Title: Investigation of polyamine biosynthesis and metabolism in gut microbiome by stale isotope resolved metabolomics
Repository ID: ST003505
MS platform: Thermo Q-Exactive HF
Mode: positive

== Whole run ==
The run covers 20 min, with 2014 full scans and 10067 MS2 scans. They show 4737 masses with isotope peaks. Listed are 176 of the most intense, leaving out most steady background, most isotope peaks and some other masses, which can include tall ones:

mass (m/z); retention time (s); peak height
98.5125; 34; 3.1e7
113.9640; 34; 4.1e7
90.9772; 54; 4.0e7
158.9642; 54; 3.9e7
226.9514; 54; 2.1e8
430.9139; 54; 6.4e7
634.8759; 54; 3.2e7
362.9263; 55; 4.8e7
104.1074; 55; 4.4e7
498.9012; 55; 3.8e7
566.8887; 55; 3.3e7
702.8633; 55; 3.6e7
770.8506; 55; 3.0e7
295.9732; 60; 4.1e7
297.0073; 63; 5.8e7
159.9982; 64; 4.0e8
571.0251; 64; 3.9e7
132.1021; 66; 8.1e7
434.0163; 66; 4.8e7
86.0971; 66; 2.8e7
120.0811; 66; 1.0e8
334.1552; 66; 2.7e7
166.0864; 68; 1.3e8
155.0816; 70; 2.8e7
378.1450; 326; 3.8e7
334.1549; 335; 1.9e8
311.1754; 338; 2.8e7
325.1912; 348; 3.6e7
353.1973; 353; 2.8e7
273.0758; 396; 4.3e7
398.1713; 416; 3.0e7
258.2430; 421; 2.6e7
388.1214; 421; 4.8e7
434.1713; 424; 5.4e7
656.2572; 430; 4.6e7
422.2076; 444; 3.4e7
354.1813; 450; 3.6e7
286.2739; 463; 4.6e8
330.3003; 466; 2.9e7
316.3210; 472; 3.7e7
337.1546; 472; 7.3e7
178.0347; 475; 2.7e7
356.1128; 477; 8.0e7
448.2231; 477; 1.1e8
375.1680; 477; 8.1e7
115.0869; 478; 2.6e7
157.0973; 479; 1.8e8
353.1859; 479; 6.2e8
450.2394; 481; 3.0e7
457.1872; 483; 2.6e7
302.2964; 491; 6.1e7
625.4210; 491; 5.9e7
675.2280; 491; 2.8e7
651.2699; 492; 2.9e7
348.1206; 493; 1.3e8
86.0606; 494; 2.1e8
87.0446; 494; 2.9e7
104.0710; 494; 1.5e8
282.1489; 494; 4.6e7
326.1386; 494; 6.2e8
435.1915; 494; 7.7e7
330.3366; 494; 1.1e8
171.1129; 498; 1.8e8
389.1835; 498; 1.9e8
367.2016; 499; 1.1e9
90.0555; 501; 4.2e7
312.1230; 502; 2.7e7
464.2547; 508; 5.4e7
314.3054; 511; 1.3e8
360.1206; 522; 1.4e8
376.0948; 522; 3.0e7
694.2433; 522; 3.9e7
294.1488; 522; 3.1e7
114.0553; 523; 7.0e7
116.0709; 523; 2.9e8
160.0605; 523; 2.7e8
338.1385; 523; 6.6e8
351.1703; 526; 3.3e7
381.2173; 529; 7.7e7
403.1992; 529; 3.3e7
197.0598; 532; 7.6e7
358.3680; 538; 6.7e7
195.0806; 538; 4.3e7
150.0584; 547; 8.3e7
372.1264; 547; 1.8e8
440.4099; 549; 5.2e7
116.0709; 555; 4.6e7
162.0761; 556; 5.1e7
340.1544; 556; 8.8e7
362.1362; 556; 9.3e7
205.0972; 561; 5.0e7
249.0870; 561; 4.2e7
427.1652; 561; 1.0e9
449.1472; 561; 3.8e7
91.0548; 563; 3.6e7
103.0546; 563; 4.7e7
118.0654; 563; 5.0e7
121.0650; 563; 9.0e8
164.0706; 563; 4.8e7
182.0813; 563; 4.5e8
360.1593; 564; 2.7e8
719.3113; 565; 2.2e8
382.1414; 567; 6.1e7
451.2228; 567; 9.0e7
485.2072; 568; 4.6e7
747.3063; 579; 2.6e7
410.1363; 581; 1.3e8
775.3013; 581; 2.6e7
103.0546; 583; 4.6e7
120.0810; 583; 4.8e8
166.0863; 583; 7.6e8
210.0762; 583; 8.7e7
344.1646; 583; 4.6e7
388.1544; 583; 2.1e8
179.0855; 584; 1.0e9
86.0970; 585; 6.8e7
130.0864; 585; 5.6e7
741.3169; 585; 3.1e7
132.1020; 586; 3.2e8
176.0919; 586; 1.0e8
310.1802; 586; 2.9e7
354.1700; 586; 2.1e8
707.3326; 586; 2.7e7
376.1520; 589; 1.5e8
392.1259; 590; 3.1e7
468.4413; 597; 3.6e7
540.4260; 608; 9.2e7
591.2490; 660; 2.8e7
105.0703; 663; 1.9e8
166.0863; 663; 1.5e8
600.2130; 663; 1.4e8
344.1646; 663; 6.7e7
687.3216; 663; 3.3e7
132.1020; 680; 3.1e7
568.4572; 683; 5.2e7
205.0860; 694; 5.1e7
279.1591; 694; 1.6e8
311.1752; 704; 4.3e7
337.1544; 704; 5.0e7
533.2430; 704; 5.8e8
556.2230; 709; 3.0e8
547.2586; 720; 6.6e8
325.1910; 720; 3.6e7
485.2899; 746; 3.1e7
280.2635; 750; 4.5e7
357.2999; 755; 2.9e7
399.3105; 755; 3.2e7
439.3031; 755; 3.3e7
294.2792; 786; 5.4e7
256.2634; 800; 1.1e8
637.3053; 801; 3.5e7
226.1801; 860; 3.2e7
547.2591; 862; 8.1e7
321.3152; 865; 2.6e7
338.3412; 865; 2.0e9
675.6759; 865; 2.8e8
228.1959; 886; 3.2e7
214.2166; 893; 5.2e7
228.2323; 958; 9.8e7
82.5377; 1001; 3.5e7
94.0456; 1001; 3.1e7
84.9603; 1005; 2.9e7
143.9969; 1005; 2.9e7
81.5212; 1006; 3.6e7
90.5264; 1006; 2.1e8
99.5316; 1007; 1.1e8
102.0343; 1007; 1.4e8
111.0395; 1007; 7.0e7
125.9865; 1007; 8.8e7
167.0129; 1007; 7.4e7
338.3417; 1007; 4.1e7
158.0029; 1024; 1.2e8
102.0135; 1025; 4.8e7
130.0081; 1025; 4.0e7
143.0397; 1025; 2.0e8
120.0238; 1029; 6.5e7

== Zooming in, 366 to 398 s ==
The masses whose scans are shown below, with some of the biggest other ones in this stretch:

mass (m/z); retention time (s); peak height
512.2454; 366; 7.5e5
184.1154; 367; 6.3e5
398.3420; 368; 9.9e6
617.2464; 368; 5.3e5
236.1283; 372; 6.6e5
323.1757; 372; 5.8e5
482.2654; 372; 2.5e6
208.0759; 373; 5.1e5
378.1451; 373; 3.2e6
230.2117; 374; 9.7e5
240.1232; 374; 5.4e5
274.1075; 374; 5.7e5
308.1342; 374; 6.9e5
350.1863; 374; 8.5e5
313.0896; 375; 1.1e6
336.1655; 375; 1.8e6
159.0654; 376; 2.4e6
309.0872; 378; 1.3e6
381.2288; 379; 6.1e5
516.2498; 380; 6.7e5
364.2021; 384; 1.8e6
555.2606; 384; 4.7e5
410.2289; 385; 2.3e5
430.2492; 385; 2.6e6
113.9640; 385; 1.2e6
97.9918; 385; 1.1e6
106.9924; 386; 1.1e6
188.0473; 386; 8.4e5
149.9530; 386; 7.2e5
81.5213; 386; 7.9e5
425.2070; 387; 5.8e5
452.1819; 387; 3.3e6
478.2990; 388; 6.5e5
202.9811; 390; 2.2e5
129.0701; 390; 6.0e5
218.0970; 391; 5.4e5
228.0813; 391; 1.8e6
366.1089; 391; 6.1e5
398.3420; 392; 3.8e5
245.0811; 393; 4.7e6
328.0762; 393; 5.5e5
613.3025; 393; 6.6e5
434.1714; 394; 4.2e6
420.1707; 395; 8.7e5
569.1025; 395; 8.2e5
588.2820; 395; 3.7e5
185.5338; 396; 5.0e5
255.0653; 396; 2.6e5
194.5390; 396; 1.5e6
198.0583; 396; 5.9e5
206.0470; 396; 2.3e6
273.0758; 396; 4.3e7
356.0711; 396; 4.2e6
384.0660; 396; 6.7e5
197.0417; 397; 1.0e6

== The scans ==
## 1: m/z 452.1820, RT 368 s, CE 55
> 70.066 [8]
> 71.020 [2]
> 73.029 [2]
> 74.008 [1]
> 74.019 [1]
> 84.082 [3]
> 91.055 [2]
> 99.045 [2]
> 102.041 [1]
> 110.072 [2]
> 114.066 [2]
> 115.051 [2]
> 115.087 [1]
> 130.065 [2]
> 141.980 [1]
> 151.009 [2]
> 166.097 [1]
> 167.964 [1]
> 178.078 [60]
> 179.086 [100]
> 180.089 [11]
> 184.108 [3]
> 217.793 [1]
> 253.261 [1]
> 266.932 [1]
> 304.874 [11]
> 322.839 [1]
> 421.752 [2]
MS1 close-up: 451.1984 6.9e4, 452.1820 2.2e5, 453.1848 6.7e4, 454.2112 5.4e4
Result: Ion formula probably C24H26N3O6+. (p = 0.66).
Assigned peaks: 179.086 C14H11+; 178.078 C14H10+•; 70.066 C4H8N+

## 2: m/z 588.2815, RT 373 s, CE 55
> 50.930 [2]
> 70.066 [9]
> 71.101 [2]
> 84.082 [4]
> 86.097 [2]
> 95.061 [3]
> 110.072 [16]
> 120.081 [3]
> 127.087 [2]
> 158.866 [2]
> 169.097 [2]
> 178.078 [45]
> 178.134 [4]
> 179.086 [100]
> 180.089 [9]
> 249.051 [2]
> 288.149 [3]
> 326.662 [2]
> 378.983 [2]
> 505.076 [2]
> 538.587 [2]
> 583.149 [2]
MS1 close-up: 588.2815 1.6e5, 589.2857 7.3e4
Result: Ion formula probably C32H38N5O6+. (p = 0.79).
Assigned peaks: 179.086 C14H11+; 178.134 C10H16N3+; 178.078 C14H10+•; 110.072 C5H8N3+; 70.066 C4H8N+

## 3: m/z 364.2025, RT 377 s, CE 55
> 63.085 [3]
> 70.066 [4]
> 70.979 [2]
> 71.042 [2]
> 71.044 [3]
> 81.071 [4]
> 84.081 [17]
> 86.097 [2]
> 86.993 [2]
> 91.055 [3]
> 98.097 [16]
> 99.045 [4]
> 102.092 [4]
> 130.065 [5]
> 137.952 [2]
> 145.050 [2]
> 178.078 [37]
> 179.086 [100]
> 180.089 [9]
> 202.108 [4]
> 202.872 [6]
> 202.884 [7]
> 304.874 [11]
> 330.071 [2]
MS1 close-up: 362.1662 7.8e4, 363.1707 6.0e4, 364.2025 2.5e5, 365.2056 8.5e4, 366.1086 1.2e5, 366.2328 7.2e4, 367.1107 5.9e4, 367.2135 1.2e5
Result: Ion formula probably C22H26N3O2+. (p = 0.57).
Assigned peaks: 179.086 C14H11+; 178.078 C14H10+•; 130.065 C9H8N+; 98.097 C6H12N+; 84.081 C5H10N+; 70.066 C4H8N+

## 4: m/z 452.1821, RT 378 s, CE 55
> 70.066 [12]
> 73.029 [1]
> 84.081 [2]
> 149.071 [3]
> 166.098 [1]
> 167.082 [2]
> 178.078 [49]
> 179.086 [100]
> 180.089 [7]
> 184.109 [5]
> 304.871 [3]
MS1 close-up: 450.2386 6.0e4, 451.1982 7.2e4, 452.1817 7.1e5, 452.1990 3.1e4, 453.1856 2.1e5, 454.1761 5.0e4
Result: Ion formula probably C24H26N3O6+. (p = 0.66).
Assigned peaks: 184.109 C8H14N3O2+; 179.086 C14H11+; 178.078 C14H10+•; 70.066 C4H8N+

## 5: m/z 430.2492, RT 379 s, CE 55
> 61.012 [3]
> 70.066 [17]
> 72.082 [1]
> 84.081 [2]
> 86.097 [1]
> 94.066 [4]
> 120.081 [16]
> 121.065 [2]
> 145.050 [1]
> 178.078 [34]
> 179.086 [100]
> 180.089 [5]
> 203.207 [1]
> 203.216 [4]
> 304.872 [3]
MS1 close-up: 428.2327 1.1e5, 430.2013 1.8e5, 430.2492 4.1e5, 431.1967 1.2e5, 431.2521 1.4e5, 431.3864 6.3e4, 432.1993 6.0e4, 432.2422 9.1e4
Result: Low-mass fragments fit 120.081 C8H10N+, 70.066 C4H8N+. Possible markers: 120.081 (phenylalanine immonium), 70.066 (proline immonium).

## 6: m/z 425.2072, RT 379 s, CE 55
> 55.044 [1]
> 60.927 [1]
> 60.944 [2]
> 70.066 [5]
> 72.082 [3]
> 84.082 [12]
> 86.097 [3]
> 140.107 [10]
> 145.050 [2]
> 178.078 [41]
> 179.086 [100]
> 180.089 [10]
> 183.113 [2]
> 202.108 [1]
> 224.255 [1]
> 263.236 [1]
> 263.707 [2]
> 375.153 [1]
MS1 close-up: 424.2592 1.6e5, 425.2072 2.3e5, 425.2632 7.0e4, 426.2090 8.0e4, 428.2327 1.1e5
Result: Tentatively CC(=O)N(C)CCCCC(NC(=O)OCC1c2ccccc2-c2ccccc21)C(=O)O or a related isomer (C24H28N2O5, [M+H]+). (p = 0.51).
Assigned peaks: 179.086 C14H11+; 178.078 C14H10+•; 140.107 C8H14NO+; 84.082 C5H10N+; 70.066 C4H8N+

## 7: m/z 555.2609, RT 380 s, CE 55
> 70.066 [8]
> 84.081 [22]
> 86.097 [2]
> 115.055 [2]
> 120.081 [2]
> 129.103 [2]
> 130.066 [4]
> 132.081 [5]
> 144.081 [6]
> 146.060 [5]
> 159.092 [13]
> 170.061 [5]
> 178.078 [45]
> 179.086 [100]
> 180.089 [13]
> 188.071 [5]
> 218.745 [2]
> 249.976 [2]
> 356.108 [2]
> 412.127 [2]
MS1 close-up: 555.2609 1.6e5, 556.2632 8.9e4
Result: Ion formula probably C32H35N4O5+. (p = 0.69).
Assigned peaks: 188.071 C11H10NO2+; 179.086 C14H11+; 178.078 C14H10+•; 170.061 C11H8NO+; 159.092 C10H11N2+; 146.060 C9H8NO+; 144.081 C10H10N+; 132.081 C9H10N+; 84.081 C5H10N+; 70.066 C4H8N+

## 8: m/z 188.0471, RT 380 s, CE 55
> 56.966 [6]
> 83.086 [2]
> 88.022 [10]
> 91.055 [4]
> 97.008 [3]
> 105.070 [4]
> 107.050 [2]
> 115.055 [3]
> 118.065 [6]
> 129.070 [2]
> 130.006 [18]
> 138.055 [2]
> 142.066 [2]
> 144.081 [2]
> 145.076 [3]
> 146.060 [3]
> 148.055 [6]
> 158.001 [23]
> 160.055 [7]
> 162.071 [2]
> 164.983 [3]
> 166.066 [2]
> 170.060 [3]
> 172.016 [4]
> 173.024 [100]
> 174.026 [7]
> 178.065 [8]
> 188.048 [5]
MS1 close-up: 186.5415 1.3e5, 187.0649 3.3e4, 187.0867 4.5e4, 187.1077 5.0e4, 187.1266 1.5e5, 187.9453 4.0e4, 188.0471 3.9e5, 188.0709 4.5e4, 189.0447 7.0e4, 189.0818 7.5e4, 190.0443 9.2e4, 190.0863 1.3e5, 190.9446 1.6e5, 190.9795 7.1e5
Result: Ranked ion formulas (unconfirmed): C7H11NO3P+, score 0.53. The first would be C7H10NO3P as [M+H]+. Assuming C7H11NO3P+: assigned ions: 158.001 C5H5NO3P+, 91.055 C7H7+. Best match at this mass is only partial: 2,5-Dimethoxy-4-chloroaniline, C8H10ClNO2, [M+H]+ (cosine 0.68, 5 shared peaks).

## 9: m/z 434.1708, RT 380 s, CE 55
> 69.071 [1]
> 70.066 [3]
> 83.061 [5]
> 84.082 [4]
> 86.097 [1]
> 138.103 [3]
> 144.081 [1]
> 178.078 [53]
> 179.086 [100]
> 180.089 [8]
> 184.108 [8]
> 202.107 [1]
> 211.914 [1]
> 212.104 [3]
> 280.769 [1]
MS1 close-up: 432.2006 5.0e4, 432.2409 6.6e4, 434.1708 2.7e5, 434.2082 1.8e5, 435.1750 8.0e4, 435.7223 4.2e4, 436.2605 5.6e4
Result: Ion formula probably C24H24N3O5+. (p = 0.57).
Assigned peaks: 184.108 C8H14N3O2+; 179.086 C14H11+; 178.078 C14H10+•; 84.082 C5H10N+; 83.061 C4H7N2+

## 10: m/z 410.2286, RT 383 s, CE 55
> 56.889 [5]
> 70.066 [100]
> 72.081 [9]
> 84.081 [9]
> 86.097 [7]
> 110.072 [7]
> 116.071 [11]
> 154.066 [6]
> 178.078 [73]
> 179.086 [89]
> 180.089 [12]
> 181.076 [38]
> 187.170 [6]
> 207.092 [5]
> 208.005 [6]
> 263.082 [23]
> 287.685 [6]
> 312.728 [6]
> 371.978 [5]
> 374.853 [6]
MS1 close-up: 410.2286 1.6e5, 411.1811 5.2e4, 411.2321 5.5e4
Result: Low-mass fragments fit 116.071 C5H10NO2+, 110.072 C5H8N3+, 86.097 C5H12N+, 84.081 C5H10N+, 72.081 C4H10N+, 70.066 C4H8N+. Possible markers: 70.066 (proline immonium).

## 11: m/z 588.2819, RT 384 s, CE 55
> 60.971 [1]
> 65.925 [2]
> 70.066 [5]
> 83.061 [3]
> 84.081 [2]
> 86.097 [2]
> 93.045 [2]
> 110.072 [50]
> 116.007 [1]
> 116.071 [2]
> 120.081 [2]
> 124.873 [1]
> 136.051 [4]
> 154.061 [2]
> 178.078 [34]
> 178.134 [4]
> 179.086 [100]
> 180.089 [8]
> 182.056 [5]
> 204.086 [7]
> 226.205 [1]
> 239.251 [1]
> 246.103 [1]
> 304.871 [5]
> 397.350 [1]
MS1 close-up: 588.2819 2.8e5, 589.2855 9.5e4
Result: Ion formula probably C32H38N5O6+. (p = 0.79).
Assigned peaks: 182.056 C7H8N3O3+; 179.086 C14H11+; 178.134 C10H16N3+; 178.078 C14H10+•; 110.072 C5H8N3+; 70.066 C4H8N+

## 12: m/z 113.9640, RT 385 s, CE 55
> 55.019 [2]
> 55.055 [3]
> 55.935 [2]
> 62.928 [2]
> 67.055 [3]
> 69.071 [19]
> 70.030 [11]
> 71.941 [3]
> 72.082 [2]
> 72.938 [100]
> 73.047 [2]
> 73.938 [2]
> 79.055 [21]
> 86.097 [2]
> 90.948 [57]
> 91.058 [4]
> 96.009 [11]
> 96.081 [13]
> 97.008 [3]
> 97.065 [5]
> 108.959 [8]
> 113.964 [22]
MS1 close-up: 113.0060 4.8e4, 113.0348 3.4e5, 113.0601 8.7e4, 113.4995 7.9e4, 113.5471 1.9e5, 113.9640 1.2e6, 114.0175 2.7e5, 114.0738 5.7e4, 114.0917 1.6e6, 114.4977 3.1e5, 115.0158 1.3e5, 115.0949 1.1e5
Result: Likely iron adduct ion: FeC2H4NO+. (p = 0.97) The spectrum may be mixed.

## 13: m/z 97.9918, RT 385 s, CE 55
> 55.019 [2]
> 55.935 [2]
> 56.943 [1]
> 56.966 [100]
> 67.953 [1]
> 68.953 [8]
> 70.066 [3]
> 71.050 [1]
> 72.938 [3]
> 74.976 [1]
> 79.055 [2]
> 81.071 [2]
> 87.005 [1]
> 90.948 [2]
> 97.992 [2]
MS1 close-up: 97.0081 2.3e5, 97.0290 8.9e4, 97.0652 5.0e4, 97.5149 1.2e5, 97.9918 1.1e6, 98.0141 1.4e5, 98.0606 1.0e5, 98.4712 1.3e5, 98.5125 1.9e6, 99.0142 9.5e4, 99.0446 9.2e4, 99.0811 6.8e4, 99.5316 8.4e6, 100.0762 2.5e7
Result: Reads as inorganic or metal-containing ion. (p = 0.80) The spectrum may be mixed.

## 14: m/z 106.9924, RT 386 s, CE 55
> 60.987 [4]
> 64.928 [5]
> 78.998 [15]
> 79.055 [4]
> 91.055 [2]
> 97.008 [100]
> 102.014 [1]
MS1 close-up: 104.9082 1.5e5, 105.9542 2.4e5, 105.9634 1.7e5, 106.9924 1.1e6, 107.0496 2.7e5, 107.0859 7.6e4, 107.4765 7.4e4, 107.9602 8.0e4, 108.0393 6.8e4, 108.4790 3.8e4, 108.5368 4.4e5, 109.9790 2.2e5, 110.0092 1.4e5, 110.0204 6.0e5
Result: Likely aluminium adduct ion: AlCH4O4+. (p = 0.80)

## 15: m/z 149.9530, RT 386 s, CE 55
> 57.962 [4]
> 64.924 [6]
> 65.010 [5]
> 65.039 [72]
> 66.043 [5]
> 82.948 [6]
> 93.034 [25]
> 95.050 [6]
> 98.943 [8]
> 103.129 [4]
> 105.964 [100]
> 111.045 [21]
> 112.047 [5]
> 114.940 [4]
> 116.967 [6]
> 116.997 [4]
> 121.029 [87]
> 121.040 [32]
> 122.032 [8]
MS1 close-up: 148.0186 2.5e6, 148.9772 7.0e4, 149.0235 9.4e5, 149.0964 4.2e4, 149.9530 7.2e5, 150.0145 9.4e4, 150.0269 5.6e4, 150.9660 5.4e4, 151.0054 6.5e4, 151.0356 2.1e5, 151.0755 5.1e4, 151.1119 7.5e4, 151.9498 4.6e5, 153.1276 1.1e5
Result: Losses from the precursor: CO2 to 105.964.

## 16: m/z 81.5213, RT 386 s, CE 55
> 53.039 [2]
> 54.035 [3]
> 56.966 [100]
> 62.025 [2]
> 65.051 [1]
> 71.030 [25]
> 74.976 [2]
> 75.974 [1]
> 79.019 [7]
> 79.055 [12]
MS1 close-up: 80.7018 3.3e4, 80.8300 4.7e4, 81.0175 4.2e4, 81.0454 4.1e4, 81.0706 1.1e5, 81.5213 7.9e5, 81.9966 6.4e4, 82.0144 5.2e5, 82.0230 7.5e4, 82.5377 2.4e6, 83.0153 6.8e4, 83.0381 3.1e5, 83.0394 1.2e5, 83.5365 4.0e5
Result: No confident match or formula. The spectrum may be mixed.

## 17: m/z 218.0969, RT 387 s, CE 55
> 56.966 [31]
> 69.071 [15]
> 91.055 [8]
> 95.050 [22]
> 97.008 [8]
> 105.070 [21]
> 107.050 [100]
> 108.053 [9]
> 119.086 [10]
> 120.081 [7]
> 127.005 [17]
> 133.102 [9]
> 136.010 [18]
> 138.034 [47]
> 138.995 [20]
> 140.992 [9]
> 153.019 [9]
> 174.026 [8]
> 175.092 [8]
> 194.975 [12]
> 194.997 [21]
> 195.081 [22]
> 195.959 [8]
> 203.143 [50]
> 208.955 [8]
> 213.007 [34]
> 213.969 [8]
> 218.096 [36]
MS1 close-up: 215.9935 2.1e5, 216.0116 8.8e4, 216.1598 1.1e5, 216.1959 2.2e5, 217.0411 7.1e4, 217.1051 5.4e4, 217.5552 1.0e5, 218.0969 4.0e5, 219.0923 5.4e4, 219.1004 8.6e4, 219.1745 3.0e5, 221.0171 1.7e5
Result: Low-mass fragments fit 95.050 C6H7O+, 69.071 C5H9+.

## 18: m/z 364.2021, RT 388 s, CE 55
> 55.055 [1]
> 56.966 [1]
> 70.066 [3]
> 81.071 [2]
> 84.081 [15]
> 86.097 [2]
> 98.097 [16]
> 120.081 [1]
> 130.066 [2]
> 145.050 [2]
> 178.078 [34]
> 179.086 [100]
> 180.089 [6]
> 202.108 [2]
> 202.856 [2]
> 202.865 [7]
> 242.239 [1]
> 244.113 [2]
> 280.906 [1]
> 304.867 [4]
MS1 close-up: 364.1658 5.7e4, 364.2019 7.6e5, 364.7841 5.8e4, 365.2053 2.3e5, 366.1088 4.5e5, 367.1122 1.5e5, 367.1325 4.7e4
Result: Ion formula probably C22H26N3O2+. (p = 0.57).
Assigned peaks: 179.086 C14H11+; 178.078 C14H10+•; 98.097 C6H12N+; 84.081 C5H10N+

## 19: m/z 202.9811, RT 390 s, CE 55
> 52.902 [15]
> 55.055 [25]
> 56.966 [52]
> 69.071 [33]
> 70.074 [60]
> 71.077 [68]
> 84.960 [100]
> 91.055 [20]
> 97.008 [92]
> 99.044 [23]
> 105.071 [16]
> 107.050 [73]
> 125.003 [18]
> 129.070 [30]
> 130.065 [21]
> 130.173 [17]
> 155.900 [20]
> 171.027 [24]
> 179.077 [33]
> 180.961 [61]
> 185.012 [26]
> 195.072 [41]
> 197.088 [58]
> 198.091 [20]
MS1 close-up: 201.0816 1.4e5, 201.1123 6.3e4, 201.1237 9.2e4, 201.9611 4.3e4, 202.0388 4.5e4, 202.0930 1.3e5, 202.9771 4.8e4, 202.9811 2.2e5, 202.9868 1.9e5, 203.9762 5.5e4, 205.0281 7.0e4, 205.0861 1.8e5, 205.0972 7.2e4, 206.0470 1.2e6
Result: No annotation. The spectrum may be mixed.

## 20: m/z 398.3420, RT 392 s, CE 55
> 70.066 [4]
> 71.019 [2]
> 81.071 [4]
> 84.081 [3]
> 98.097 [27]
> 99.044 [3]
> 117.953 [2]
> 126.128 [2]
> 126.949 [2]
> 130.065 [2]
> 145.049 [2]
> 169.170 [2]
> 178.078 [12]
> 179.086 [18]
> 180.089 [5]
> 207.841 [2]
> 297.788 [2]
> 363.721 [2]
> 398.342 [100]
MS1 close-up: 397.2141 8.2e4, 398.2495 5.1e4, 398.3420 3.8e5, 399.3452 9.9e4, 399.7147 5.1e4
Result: C27H44NO+; most likely C27H43NO as [M+H]+. No structure assigned. (p = 0.97). Class: Steroids and steroid derivatives.
Assigned peaks: 398.342 C27H44NO+ (precursor); 179.086 C14H11+; 130.065 C9H8N+; 126.128 C8H16N+; 98.097 C6H12N+; 84.081 C5H10N+; 81.071 C6H9+; 70.066 C4H8N+

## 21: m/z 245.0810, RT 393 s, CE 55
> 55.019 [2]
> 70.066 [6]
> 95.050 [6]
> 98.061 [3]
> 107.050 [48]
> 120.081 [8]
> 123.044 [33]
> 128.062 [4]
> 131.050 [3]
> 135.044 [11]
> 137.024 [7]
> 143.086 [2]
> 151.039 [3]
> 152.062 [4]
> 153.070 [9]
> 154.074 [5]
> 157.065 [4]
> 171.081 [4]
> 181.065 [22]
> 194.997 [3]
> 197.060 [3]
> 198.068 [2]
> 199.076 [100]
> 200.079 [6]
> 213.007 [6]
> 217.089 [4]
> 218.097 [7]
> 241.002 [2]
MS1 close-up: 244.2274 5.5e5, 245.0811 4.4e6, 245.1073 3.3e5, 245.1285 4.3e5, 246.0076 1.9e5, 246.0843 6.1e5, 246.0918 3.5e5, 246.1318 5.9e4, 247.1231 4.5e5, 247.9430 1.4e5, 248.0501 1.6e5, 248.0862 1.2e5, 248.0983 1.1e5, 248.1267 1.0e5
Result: C14H13O4+; most likely C14H12O4 as [M+H]+. No structure assigned. (p = 0.99). Class: Stilbenes.
Chance of each structure for C14H12O4 [M+H]+: 38% O=C(Cc1ccc(O)cc1)c1ccc(O)cc1O; 62% something else
Assigned peaks: 199.076 C13H11O2+ loss of CH2O2; 181.065 C13H9O+ loss of CH2O2 + H2O; 171.081 C12H11O+ loss of C2H2O3; 153.070 C12H9+ loss of C2H4O4; 137.024 C7H5O3+; 135.044 C8H7O2+; 123.044 C7H7O2+; 107.050 C7H7O+; 95.050 C6H7O+

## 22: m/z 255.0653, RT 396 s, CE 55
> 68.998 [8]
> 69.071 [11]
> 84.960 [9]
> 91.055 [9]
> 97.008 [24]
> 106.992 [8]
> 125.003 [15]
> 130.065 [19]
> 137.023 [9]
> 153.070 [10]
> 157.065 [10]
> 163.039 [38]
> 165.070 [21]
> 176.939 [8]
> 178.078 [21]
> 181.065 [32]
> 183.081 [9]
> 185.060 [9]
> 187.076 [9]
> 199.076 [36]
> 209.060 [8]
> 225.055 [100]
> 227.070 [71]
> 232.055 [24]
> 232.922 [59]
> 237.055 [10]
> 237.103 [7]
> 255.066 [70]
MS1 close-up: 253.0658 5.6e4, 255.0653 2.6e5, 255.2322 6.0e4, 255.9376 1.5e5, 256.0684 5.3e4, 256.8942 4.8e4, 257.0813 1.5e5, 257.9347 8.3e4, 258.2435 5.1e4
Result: Ion formula C15H11O4+; adduct and structure open. (p = 1.00).
Assigned peaks: 255.066 C15H11O4+ (precursor); 237.055 C15H9O3+ loss of H2O; 227.070 C14H11O3+ loss of CO; 225.055 C14H9O3+ loss of CH2O; 209.060 C14H9O2+ loss of CH2O2; 199.076 C13H11O2+ loss of C2O2; 185.060 C12H9O2+ loss of C3H2O2; 183.081 C13H11O+ loss of C2O3; 181.065 C13H9O+ loss of C2H2O3; 165.070 C13H9+ loss of C2H2O4; 163.039 C9H7O3+ loss of C6H4O; 157.065 C11H9O+ loss of C4H2O3; 153.070 C12H9+; 137.023 C7H5O3+; 91.055 C7H7+; 68.998 C3HO2+

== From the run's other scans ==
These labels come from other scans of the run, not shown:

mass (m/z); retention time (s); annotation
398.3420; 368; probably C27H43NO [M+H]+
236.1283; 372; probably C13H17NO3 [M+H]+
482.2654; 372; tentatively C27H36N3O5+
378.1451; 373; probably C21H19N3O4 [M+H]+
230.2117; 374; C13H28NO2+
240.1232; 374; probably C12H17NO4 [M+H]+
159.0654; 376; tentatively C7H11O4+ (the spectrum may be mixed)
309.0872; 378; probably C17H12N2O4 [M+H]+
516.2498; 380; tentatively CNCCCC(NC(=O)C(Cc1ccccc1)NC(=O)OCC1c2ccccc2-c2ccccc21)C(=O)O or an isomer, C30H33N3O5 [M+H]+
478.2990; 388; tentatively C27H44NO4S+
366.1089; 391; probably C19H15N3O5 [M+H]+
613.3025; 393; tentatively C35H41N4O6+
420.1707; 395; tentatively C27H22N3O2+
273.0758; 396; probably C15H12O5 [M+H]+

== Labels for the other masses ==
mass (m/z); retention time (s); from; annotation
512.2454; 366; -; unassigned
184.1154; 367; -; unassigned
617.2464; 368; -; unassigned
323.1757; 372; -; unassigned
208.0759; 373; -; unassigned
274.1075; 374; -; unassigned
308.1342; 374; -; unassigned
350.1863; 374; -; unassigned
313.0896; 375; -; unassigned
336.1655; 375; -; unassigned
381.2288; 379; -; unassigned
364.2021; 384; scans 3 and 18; tentatively C22H26N3O2+
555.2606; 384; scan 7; tentatively C32H35N4O5+
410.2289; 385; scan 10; unassigned
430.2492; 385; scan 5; unassigned
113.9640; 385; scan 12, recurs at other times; probably an iron adduct ion (perhaps background, or a peak's tail)
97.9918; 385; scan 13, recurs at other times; probably an inorganic or metal-containing ion (perhaps background, or a peak's tail)
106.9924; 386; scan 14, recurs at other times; probably an aluminium adduct ion (perhaps background, or a peak's tail)
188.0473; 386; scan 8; unassigned
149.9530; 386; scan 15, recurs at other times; unassigned (perhaps background, or a peak's tail)
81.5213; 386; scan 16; unassigned
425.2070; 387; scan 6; tentatively CC(=O)N(C)CCCCC(NC(=O)OCC1c2ccccc2-c2ccccc21)C(=O)O or an isomer, C24H28N2O5 [M+H]+
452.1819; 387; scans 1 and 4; tentatively C24H26N3O6+
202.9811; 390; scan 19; unassigned
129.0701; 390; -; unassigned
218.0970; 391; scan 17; unassigned
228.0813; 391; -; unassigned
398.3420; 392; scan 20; probably C27H43NO [M+H]+
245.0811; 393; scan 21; probably C14H12O4 [M+H]+
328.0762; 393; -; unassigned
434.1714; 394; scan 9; tentatively C24H24N3O5+
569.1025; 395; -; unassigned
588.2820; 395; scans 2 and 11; tentatively C32H38N5O6+
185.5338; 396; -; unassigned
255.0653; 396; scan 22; C15H11O4+
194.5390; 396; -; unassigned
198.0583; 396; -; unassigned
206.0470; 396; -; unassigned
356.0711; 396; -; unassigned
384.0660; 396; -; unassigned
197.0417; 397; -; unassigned